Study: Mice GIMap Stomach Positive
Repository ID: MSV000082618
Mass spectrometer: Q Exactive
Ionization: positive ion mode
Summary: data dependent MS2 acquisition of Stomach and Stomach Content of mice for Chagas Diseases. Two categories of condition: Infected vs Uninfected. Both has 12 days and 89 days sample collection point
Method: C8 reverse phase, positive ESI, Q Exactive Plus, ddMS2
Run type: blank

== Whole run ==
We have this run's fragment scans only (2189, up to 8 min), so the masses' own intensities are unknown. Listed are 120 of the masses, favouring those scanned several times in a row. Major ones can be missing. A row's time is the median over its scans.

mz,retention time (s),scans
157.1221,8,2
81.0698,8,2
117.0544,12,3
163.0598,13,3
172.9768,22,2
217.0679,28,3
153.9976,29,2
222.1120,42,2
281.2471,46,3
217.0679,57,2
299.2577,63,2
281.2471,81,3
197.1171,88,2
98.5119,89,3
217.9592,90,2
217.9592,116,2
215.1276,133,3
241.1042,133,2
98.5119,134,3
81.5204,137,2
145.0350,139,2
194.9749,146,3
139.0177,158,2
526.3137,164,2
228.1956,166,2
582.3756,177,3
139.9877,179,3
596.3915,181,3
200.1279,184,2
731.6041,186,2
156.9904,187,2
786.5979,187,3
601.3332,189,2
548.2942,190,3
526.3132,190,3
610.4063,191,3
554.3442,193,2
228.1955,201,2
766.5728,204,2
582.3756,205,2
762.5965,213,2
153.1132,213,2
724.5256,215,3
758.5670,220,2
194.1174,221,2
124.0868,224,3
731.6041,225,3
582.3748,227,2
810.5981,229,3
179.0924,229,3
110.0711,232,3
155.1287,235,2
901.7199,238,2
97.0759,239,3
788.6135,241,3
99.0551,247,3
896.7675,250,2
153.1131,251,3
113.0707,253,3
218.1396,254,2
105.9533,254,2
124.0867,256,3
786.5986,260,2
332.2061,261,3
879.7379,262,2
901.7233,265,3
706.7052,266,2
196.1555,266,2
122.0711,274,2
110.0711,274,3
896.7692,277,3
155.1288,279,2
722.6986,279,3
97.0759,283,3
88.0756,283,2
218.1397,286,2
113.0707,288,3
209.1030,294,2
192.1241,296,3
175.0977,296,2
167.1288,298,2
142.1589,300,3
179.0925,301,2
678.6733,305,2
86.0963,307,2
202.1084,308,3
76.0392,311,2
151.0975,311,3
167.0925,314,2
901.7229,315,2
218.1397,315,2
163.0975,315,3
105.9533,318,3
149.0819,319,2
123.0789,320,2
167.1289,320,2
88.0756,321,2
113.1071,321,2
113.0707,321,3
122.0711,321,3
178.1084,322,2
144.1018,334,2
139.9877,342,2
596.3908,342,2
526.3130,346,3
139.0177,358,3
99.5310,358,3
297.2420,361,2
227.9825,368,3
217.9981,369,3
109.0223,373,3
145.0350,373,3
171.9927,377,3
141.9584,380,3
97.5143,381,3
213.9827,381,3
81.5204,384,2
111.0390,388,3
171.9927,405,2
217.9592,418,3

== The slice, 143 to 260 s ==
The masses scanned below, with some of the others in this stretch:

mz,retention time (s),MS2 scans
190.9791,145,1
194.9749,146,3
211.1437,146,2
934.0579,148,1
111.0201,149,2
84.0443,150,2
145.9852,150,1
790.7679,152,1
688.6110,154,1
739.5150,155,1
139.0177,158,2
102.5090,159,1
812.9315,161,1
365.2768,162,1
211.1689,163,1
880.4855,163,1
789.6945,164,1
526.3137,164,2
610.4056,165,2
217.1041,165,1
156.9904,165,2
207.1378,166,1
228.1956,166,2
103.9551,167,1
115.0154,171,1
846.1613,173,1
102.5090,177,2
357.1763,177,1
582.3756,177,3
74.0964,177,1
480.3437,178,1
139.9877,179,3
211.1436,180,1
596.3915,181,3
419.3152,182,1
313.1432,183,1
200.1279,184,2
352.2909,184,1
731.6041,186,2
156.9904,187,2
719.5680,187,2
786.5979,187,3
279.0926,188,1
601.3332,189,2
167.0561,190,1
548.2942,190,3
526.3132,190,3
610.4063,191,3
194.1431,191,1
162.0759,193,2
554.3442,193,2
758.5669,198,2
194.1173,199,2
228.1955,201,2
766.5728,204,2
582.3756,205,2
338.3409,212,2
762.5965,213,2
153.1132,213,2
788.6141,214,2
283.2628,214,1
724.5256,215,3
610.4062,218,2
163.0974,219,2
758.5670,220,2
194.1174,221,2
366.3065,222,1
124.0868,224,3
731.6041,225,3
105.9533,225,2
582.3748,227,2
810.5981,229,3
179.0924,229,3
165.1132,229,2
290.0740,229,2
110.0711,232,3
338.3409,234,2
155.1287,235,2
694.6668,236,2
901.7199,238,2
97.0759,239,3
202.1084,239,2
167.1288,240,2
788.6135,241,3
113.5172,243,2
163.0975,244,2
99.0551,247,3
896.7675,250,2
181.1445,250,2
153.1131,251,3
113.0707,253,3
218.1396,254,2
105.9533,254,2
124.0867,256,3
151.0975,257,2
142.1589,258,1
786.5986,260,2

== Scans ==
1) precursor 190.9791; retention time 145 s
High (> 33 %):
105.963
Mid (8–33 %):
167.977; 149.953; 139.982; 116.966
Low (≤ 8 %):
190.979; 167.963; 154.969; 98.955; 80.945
Likely inorganic or metal-containing ion. Estimated probability 0.80.

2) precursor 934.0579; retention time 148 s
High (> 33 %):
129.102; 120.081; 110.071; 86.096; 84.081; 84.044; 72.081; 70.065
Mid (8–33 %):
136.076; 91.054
Small ions: 136.076 C8H10NO+, 129.102 C6H13N2O+, 120.081 C8H10N+, 110.071 C5H8N3+, 91.054 C7H7+, 86.096 C5H12N+, 84.081 C5H10N+, 84.044 C4H6NO+, 72.081 C4H10N+, 70.065 C4H8N+. Commonly read as 136.076 (tyrosine immonium), 120.081 (phenylalanine immonium), 110.071 (histidine immonium), though other structures fit. No formula scored well. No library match.

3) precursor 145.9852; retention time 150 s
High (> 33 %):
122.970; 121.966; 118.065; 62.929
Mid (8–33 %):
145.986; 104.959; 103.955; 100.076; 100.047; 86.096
Likely inorganic or metal-containing ion. Estimated probability 0.80.

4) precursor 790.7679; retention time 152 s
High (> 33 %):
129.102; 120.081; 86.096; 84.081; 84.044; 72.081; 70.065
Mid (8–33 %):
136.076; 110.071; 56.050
Small ions: 136.076 C8H10NO+, 129.102 C6H13N2O+, 120.081 C8H10N+, 110.071 C5H8N3+, 86.096 C5H12N+, 84.081 C5H10N+, 84.044 C4H6NO+, 72.081 C4H10N+, 70.065 C4H8N+, 56.050 C3H6N+. Commonly read as 136.076 (tyrosine immonium), 120.081 (phenylalanine immonium), 110.071 (histidine immonium), though other structures fit. No formula scored well. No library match.

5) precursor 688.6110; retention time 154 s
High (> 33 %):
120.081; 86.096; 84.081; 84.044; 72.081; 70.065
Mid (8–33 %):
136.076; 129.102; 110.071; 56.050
Small ions: 136.076 C8H10NO+, 129.102 C6H13N2O+, 120.081 C8H10N+, 110.071 C5H8N3+, 86.096 C5H12N+, 84.081 C5H10N+, 84.044 C4H6NO+, 72.081 C4H10N+, 70.065 C4H8N+, 56.050 C3H6N+. Commonly read as 136.076 (tyrosine immonium), 120.081 (phenylalanine immonium), 110.071 (histidine immonium), though other structures fit. No formula scored well. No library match.

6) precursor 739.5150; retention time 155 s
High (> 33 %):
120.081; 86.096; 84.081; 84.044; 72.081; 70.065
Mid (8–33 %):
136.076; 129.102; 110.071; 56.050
Small ions: 136.076 C8H10NO+, 129.102 C6H13N2O+, 120.081 C8H10N+, 110.071 C5H8N3+, 86.096 C5H12N+, 84.081 C5H10N+, 84.044 C4H6NO+, 72.081 C4H10N+, 70.065 C4H8N+, 56.050 C3H6N+. Commonly read as 136.076 (tyrosine immonium), 120.081 (phenylalanine immonium), 110.071 (histidine immonium), though other structures fit. Tentative formulas, best first: C46H67N4O4+, score 0.12. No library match.

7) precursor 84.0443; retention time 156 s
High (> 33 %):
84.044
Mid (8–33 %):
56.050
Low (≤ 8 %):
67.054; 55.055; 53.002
Likely formula C4H5NO ([M+H]+, ion C4H6NO+). Estimated probability 0.80.
Peaks: m/z 56.050 C3H6N+; m/z 84.044 precursor

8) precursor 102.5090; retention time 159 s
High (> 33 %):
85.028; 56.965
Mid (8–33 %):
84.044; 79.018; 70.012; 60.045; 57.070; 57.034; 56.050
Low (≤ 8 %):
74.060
No formula scored well. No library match.

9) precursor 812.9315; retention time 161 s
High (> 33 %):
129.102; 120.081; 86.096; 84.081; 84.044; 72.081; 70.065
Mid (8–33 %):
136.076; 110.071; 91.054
Small ions: 136.076 C8H10NO+, 129.102 C6H13N2O+, 120.081 C8H10N+, 110.071 C5H8N3+, 91.054 C7H7+, 86.096 C5H12N+, 84.081 C5H10N+, 84.044 C4H6NO+, 72.081 C4H10N+, 70.065 C4H8N+. Commonly read as 136.076 (tyrosine immonium), 120.081 (phenylalanine immonium), 110.071 (histidine immonium), though other structures fit. No formula scored well. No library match.

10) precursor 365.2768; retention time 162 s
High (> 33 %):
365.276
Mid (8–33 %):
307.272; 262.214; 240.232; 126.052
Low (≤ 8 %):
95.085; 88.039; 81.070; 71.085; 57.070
Likely Lauramidopropyl betaine, CCCCCCCCCCCC(=O)NCCC[N+](C)(C)CC(=O)[O-] or a close isomer (C19H38N2O3, [M+Na]+). Estimated probability 0.89. Class: Carboxylic acids and derivatives.
Peaks: m/z 57.070 C4H9+; m/z 71.085 C5H11+; m/z 81.070 C6H9+; m/z 88.039 C3H6NO2+; m/z 95.085 C7H11+; m/z 126.052 C4H9NNaO2+; m/z 240.232 C15H30NO+; m/z 262.214 C15H29NNaO+; m/z 307.272 C17H36N2NaO+; m/z 365.276 precursor

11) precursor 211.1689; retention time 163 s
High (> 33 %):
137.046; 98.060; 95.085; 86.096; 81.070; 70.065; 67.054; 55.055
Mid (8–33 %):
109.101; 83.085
Small ions: 109.101 C8H13+, 95.085 C7H11+, 83.085 C6H11+, 81.070 C6H9+, 67.054 C5H7+, 55.055 C4H7+. No formula scored well. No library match.

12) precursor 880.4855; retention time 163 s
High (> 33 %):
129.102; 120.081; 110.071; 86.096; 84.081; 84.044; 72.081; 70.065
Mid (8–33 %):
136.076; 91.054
Small ions: 136.076 C8H10NO+, 129.102 C6H13N2O+, 120.081 C8H10N+, 110.071 C5H8N3+, 91.054 C7H7+, 86.096 C5H12N+, 84.081 C5H10N+, 84.044 C4H6NO+, 72.081 C4H10N+, 70.065 C4H8N+. Commonly read as 136.076 (tyrosine immonium), 120.081 (phenylalanine immonium), 110.071 (histidine immonium), though other structures fit. No formula scored well. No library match.

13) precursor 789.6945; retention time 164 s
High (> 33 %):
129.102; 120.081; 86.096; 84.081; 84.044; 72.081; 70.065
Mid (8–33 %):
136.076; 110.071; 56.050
Small ions: 136.076 C8H10NO+, 129.102 C6H13N2O+, 120.081 C8H10N+, 110.071 C5H8N3+, 86.096 C5H12N+, 84.081 C5H10N+, 84.044 C4H6NO+, 72.081 C4H10N+, 70.065 C4H8N+, 56.050 C3H6N+. Commonly read as 136.076 (tyrosine immonium), 120.081 (phenylalanine immonium), 110.071 (histidine immonium), though other structures fit. No formula scored well. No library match.

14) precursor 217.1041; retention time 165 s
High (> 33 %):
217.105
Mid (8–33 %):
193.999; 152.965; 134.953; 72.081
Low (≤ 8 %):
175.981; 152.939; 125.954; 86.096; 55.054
Small ions: 86.096 C5H12N+, 72.081 C4H10N+, 55.054 C4H7+. Commonly read as 86.096 (leucine or isoleucine immonium), though other structures fit. No formula scored well. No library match.

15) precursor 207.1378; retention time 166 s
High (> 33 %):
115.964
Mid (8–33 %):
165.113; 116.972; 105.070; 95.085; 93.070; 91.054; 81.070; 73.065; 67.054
Small ions: 105.070 C8H9+, 95.085 C7H11+, 93.070 C7H9+, 91.054 C7H7+, 81.070 C6H9+, 73.065 C4H9O+, 67.054 C5H7+. Commonly read as 91.054 (benzyl or tropylium), though other structures fit. No formula scored well. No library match.

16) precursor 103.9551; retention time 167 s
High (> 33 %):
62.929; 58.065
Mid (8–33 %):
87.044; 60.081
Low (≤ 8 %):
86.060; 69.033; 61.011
No formula scored well. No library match.

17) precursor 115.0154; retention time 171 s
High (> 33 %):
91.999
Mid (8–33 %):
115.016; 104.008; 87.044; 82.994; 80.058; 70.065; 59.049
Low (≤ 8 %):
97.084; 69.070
No formula scored well. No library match.

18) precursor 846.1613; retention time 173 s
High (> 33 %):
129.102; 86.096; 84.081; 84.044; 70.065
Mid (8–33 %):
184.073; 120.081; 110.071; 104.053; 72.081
Small ions: 129.102 C6H13N2O+, 120.081 C8H10N+, 110.071 C5H8N3+, 86.096 C5H12N+, 84.081 C5H10N+, 84.044 C4H6NO+, 72.081 C4H10N+, 70.065 C4H8N+. Commonly read as 120.081 (phenylalanine immonium), 110.071 (histidine immonium), 84.081 (lysine or pipecolate immonium), though other structures fit. No formula scored well. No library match.

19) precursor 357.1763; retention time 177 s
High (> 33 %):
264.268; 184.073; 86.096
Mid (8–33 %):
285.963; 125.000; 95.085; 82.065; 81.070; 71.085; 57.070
Small ions: 95.085 C7H11+, 86.096 C5H12N+, 82.065 C5H8N+, 81.070 C6H9+, 71.085 C5H11+, 57.070 C4H9+. No formula scored well. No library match.

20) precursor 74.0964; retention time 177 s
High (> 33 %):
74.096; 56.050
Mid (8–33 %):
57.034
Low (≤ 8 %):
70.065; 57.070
Best ion formula, uncertain: C4H12N+.

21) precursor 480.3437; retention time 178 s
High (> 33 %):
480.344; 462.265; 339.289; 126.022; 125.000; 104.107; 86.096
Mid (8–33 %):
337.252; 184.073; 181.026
Probably LPC O-16:1, C24H50NO6P, as [M+H]+. A better scan would help confirm this. Estimated probability 0.72.
Peaks: m/z 86.096 C5H12N+; m/z 104.107 C5H14NO+; m/z 125.000 C2H6O4P+; m/z 181.026 C5H10O5P+; m/z 184.073 C5H15NO4P+; m/z 339.289 C21H39O3+; m/z 480.344 precursor

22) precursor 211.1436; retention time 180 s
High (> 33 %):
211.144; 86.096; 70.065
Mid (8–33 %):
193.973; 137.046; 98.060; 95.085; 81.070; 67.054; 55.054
Likely Cyclo(proline-leucine), CC(C)CC1NC(=O)C2CCCN2C1=O or a close isomer (C11H18N2O2, [M+H]+). Estimated probability 0.84. Class: Carboxylic acids and derivatives.
Ranked candidates for C11H18N2O2 [M+H]+: 0.35 Cyclo(proline-leucine), CC(C)CC1NC(=O)C2CCCN2C1=O; 0.65 not listed
Peaks: m/z 55.054 C4H7+; m/z 67.054 C5H7+; m/z 70.065 C4H8N+; m/z 81.070 C6H9+; m/z 86.096 C5H12N+; m/z 95.085 C7H11+; m/z 98.060 C5H8NO+; m/z 211.144 precursor

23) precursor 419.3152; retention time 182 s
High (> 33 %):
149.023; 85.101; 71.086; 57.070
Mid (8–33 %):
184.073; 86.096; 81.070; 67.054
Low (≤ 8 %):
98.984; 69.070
Small ions: 86.096 C5H12N+, 85.101 C6H13+, 81.070 C6H9+, 71.086 C5H11+, 69.070 C5H9+, 67.054 C5H7+, 57.070 C4H9+. No formula scored well. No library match.

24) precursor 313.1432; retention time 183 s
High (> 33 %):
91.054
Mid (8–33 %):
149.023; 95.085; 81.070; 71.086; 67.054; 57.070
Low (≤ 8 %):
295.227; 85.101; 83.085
Likely Benzyl butyl phthalate, CCCCOC(=O)c1ccccc1C(=O)OCc1ccccc1 or a close isomer (C19H20O4, [M+H]+). Estimated probability 0.83. Class: Benzene and substituted derivatives.
Ranked candidates for C19H20O4 [M+H]+: 0.36 Benzyl butyl phthalate, CCCCOC(=O)c1ccccc1C(=O)OCc1ccccc1; 0.64 not listed
Peaks: m/z 57.070 C4H9+; m/z 67.054 C5H7+; m/z 71.086 C5H11+; m/z 81.070 C6H9+; m/z 83.085 C6H11+; m/z 85.101 C6H13+; m/z 91.054 C7H7+; m/z 95.085 C7H11+; m/z 149.023 C8H5O3+

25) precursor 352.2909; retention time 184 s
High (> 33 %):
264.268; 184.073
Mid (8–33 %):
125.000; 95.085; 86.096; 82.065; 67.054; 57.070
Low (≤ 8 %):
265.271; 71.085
Small ions: 95.085 C7H11+, 86.096 C5H12N+, 82.065 C5H8N+, 67.054 C5H7+, 57.070 C4H9+. No formula scored well. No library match.

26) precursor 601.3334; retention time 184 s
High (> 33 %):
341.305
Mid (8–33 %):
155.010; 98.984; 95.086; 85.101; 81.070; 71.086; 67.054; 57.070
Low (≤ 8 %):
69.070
A weak lead: LPI 18:0, C27H53O12P, [M+H]+. Estimated probability 0.61.
Peaks: m/z 57.070 C4H9+; m/z 67.054 C5H7+; m/z 69.070 C5H9+; m/z 71.086 C5H11+; m/z 81.070 C6H9+; m/z 85.101 C6H13+; m/z 95.086 C7H11+; m/z 98.984 H4O4P+; m/z 155.010 C3H8O5P+; m/z 341.305 C21H41O3+

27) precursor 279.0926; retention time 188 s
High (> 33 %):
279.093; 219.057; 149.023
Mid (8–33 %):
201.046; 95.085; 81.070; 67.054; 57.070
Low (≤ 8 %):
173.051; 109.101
Best ion formula, uncertain: C18H16OP+.

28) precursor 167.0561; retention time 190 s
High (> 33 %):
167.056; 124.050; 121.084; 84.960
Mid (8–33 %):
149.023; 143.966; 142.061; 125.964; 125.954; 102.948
Best ion formula, uncertain: C6H7N4O2+.

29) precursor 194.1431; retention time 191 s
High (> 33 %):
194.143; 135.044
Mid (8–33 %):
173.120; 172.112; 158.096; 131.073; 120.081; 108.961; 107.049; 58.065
Small ions: 120.081 C8H10N+, 58.065 C3H8N+. Commonly read as 120.081 (phenylalanine immonium), though other structures fit. No formula scored well. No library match.

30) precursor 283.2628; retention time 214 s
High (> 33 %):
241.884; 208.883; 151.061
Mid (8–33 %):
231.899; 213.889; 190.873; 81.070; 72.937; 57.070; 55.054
Small ions: 81.070 C6H9+, 57.070 C4H9+, 55.054 C4H7+. No formula scored well. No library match.

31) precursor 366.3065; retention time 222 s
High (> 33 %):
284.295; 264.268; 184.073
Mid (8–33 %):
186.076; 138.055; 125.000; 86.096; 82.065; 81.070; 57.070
Small ions: 138.055 C7H8NO2+, 86.096 C5H12N+, 82.065 C5H8N+, 81.070 C6H9+, 57.070 C4H9+. No formula scored well. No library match.

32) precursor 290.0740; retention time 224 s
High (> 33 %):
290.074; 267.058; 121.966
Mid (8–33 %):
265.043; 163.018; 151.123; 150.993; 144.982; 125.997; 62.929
No formula scored well. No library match.

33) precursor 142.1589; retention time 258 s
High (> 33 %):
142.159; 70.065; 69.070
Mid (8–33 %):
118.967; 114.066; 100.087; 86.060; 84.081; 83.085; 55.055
The ion is C9H20N+.

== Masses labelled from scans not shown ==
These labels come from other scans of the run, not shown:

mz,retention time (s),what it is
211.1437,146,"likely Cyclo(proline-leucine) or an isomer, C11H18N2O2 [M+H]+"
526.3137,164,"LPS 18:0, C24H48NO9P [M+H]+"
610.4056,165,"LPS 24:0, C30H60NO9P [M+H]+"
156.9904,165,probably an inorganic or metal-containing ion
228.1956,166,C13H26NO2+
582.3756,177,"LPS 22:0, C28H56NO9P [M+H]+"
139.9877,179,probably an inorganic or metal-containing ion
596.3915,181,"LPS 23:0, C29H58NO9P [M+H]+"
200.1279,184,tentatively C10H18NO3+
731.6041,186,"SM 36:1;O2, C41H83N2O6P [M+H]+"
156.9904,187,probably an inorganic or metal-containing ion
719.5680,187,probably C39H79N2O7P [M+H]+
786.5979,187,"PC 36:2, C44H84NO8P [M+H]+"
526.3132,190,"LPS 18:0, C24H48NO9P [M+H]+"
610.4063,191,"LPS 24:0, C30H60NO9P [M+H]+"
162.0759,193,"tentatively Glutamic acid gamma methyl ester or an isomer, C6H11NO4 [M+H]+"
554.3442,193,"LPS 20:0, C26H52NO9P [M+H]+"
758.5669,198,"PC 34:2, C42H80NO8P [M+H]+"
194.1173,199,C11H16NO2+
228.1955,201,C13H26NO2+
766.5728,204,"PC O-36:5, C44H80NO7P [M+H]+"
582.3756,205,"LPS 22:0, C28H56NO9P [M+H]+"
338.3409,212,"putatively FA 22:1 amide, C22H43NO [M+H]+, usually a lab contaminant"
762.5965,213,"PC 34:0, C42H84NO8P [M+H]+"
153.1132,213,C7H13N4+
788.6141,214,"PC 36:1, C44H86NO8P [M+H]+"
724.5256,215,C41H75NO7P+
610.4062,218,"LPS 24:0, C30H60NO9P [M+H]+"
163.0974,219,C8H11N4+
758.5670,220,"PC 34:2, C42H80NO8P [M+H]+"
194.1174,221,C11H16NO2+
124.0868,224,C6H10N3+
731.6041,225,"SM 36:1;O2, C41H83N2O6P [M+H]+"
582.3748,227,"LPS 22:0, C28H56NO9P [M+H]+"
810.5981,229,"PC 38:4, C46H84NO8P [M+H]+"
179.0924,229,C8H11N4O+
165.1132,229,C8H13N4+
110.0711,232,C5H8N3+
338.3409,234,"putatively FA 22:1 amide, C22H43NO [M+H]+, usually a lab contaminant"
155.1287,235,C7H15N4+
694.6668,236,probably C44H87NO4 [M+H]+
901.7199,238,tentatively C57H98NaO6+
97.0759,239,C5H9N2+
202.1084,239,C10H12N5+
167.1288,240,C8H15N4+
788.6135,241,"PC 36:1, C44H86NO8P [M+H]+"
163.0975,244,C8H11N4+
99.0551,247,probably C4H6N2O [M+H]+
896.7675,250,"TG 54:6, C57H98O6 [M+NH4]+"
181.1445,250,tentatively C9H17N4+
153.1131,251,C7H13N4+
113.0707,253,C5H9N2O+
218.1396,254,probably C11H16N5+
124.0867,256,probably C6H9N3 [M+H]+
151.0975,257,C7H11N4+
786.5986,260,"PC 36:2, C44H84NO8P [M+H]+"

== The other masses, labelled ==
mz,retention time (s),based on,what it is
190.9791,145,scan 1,probably an inorganic or metal-containing ion
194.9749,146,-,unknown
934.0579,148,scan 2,unknown
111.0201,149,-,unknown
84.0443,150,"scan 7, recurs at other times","probably C4H5NO [M+H]+ (perhaps background, or a peak's tail)"
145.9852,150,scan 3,probably an inorganic or metal-containing ion
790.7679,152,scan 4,unknown
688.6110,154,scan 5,unknown
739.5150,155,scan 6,unknown
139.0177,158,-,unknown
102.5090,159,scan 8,unknown
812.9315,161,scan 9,unknown
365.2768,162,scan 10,"likely Lauramidopropyl betaine or an isomer, C19H38N2O3 [M+Na]+, usually a lab contaminant"
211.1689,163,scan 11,unknown
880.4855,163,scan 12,unknown
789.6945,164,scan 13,unknown
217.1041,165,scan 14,unknown
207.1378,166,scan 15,unknown
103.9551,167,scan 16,unknown
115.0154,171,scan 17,unknown
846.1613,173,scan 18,unknown
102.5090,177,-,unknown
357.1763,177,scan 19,unknown
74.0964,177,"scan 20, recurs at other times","tentatively C4H12N+ (perhaps background, or a peak's tail)"
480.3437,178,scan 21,"likely LPC O-16:1, C24H50NO6P [M+H]+"
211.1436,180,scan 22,"likely Cyclo(proline-leucine) or an isomer, C11H18N2O2 [M+H]+"
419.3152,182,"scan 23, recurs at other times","unknown (perhaps background, or a peak's tail)"
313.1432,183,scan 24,"likely Benzyl butyl phthalate or an isomer, C19H20O4 [M+H]+, usually a lab contaminant"
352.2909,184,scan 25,unknown
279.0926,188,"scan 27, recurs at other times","tentatively C18H16OP+ (perhaps background, or a peak's tail)"
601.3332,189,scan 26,"tentatively LPI 18:0, C27H53O12P [M+H]+"
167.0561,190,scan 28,tentatively C6H7N4O2+
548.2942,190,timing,probably [M+Na]+ of the molecule that gives 526.3132 (LPS 18:0)
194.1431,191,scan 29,unknown
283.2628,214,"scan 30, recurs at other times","unknown (perhaps background, or a peak's tail)"
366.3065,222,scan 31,unknown
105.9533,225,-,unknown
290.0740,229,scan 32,unknown
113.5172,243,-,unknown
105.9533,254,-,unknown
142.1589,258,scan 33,probably C9H20N+

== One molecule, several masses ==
- At 190 s, 2 masses probably come from one molecule, LPS 18:0 (C24H48NO9P): 526.3132 [M+H]+ and 548.2942 [M+Na]+.